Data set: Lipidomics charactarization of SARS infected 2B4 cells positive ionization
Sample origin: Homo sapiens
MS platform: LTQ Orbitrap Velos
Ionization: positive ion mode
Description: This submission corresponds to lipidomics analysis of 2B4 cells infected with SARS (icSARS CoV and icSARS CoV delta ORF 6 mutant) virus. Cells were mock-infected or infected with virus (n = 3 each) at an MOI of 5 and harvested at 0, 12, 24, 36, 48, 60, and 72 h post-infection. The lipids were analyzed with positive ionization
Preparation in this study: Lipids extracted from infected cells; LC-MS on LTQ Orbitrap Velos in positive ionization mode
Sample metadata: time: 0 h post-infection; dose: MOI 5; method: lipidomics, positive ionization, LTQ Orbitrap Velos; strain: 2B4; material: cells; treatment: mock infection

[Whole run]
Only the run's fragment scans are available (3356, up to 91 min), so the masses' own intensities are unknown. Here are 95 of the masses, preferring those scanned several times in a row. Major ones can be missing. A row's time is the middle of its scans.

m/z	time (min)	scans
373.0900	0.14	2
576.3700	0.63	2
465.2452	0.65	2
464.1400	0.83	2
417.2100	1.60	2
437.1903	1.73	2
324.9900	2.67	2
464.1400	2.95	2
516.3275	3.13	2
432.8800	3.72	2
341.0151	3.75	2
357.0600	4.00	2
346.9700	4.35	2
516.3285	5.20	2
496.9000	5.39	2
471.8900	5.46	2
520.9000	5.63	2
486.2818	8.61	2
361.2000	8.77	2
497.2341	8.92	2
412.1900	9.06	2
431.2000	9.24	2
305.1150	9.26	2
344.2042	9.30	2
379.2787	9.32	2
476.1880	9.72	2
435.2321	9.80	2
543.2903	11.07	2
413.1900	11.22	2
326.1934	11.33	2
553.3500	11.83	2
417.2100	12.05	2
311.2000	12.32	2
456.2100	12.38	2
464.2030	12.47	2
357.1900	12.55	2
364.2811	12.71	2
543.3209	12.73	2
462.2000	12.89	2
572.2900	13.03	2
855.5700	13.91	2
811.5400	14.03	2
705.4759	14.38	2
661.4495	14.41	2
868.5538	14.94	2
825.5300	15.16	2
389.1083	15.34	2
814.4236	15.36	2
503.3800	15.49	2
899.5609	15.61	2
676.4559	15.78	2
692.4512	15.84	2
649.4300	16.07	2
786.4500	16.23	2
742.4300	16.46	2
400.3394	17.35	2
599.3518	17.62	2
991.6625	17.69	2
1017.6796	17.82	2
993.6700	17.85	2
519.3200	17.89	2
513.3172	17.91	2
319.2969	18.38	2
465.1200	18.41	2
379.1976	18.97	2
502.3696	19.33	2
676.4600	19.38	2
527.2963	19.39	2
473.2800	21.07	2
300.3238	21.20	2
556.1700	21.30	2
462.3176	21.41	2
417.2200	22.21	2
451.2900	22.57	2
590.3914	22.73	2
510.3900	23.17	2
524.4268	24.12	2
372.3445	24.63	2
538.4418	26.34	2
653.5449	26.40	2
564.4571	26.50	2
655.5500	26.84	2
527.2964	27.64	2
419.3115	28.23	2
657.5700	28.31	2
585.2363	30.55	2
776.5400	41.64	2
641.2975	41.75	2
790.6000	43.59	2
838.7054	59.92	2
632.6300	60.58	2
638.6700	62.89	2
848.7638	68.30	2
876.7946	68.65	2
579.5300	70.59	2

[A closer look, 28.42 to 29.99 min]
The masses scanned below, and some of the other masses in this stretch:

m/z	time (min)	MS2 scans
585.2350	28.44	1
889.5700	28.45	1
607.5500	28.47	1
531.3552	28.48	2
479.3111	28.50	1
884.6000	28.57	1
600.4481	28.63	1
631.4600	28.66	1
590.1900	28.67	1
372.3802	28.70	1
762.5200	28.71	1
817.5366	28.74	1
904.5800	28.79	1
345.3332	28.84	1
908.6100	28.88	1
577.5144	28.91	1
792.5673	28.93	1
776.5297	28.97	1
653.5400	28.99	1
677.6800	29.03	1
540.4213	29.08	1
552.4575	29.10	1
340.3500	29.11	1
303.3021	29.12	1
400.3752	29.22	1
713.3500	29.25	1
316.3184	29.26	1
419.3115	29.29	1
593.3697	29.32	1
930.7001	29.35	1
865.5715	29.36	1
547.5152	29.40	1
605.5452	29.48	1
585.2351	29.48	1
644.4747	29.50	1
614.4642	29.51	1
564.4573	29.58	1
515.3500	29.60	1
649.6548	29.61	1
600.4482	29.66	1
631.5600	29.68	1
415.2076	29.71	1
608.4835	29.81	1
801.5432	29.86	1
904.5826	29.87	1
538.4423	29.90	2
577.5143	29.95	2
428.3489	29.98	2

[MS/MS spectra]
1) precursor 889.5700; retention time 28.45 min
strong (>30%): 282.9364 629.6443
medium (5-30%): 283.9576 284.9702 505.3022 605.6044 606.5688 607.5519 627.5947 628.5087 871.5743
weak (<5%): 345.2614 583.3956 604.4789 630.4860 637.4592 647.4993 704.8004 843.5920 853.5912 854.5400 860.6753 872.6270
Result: Best ion formula, uncertain: C47H86O13P+. This scan alone may not settle the call. Some main peaks are unassigned, so the spectrum may be mixed.

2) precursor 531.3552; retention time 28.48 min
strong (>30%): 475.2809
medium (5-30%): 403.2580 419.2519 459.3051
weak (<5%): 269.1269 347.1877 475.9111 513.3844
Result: Best ion formula, uncertain: C32H52O4P+. This scan alone may not settle the call. Some main peaks are unassigned, so the spectrum may be mixed.

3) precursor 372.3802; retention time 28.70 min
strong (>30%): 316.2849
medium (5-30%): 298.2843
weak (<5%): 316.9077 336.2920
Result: The ion is C23H50NO2+. This scan alone may not settle the call. Some main peaks are unassigned, so the spectrum may be mixed.

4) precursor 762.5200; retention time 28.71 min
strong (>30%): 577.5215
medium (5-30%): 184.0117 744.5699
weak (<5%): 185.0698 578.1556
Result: Best ion formula, uncertain: C40H77NO10P+. This scan alone may not settle the call.

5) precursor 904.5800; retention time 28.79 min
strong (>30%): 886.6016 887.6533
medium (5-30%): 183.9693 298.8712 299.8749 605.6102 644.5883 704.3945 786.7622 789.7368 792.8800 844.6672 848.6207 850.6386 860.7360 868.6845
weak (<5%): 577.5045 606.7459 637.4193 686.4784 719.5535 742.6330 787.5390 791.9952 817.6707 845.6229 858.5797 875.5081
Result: Best ion formula, uncertain: C47H87NO13P+. This scan alone may not settle the call. Some main peaks are unassigned, so the spectrum may be mixed.

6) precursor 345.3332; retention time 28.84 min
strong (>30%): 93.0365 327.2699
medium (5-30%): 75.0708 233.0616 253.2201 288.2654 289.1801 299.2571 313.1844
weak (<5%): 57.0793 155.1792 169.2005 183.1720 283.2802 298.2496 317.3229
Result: Best ion formula, uncertain: C21H45O3+. Some main peaks are unassigned, so the spectrum may be mixed.

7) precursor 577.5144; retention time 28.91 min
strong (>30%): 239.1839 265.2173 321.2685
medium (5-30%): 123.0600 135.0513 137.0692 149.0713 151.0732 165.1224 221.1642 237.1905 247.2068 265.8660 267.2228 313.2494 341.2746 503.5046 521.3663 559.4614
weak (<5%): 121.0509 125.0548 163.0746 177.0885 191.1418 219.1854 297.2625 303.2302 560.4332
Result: The ion is C37H69O4+. This scan alone may not settle the call.

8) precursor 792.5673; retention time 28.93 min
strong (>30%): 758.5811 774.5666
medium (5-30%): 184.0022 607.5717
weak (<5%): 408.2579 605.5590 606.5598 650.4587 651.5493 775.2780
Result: Best ion formula, uncertain: C42H83NO10P+. This scan alone may not settle the call.

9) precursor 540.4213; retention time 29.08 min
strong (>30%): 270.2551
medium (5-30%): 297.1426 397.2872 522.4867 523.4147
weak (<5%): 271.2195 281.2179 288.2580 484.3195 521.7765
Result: Best ion formula, uncertain: C31H58NO6+. This scan alone may not settle the call.

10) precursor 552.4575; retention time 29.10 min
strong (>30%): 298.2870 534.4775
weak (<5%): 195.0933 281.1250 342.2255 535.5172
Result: Best ion formula, uncertain: C33H62NO5+. This scan alone may not settle the call.

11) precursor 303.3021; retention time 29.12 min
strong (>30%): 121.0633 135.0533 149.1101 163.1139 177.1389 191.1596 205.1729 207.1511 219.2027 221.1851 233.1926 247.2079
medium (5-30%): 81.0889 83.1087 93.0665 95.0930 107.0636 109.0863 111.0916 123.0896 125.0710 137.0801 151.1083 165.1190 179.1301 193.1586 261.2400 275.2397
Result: The ion is C22H39+. This scan alone may not settle the call. Some main peaks are unassigned, so the spectrum may be mixed.

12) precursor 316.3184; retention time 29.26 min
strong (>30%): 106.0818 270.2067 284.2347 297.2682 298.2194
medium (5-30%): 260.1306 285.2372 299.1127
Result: Best ion formula, uncertain: C19H42NO2+. This scan alone may not settle the call.

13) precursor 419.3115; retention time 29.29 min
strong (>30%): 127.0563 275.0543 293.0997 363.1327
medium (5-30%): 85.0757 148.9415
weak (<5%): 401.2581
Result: The ion is C26H43O4+. This scan alone may not settle the call. Some main peaks are unassigned, so the spectrum may be mixed.

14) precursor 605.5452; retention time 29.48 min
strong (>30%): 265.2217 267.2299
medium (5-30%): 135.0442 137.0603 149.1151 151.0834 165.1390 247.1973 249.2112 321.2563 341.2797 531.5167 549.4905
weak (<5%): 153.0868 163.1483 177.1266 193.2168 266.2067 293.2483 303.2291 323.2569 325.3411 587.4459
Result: The ion is C39H73O4+. This scan alone may not settle the call.

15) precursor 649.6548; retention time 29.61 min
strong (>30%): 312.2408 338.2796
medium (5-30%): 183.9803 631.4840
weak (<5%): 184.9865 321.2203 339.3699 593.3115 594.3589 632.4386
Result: Best ion formula, uncertain: C42H85N2O2+. This scan alone may not settle the call. Some main peaks are unassigned, so the spectrum may be mixed.

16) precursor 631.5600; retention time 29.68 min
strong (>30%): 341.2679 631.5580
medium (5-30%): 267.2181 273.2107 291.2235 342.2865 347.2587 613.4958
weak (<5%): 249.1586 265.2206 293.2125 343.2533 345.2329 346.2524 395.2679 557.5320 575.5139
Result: The ion is C41H75O4+. This scan alone may not settle the call.

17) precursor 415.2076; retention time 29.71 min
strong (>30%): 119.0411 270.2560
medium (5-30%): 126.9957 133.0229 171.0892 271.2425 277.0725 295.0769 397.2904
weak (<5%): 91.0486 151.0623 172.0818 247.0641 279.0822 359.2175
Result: Best ion formula, uncertain: C24H31O6+. This scan alone may not settle the call. Some main peaks are unassigned, so the spectrum may be mixed.

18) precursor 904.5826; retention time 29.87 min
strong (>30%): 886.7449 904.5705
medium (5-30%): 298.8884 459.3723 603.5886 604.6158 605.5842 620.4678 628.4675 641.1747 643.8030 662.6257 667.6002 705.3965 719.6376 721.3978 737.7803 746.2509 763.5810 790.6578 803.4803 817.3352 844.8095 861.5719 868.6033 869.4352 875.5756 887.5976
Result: Best ion formula, uncertain: C47H87NO13P+. Some main peaks are unassigned, so the spectrum may be mixed.

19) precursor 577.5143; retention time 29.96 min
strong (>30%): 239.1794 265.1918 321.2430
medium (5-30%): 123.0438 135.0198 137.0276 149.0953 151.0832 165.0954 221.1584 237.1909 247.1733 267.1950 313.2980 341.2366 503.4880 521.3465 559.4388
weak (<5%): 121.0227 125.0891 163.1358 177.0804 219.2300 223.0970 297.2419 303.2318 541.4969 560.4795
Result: Fragments with one fitting formula: 149.0953 C10H13O+, 123.0438 C7H7O2+. No confident formula. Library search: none.

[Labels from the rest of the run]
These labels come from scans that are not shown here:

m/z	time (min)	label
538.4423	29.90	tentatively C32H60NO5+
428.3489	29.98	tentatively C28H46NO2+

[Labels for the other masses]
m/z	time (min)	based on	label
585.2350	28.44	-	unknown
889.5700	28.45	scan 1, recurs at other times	tentatively C47H86O13P+ (the spectrum may be mixed) (perhaps background, or a peak's tail)
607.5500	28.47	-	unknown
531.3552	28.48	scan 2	tentatively C32H52O4P+ (the spectrum may be mixed)
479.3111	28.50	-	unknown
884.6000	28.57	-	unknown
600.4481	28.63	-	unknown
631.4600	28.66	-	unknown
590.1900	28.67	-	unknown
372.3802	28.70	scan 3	probably C23H50NO2+ (the spectrum may be mixed)
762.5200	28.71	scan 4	tentatively C40H77NO10P+
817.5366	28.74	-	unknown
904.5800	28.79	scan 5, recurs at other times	tentatively C47H87NO13P+ (the spectrum may be mixed) (perhaps background, or a peak's tail)
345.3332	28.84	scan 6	tentatively C21H45O3+ (the spectrum may be mixed)
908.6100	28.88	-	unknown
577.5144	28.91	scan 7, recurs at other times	probably C37H69O4+ (perhaps background, or a peak's tail)
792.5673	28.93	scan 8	tentatively C42H83NO10P+
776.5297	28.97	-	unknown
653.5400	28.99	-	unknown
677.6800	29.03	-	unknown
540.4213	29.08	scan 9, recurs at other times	tentatively C31H58NO6+ (perhaps background, or a peak's tail)
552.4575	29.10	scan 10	tentatively C33H62NO5+
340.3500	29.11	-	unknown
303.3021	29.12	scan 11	probably C22H39+ (the spectrum may be mixed)
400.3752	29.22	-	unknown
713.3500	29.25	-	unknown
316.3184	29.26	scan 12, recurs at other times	tentatively C19H42NO2+ (perhaps background, or a peak's tail)
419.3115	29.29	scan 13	probably C26H43O4+ (the spectrum may be mixed)
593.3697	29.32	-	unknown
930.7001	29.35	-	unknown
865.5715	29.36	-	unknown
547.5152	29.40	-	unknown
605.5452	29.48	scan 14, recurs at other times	probably C39H73O4+ (perhaps background, or a peak's tail)
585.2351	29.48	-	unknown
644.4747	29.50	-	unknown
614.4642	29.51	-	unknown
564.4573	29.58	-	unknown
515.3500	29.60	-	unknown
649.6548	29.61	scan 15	tentatively C42H85N2O2+ (the spectrum may be mixed)
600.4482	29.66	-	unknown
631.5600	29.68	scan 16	probably C41H75O4+
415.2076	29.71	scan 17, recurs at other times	tentatively C24H31O6+ (the spectrum may be mixed) (perhaps background, or a peak's tail)
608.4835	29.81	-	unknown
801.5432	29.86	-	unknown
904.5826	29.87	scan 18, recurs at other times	tentatively C47H87NO13P+ (the spectrum may be mixed) (perhaps background, or a peak's tail)
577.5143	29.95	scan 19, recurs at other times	unknown (perhaps background, or a peak's tail)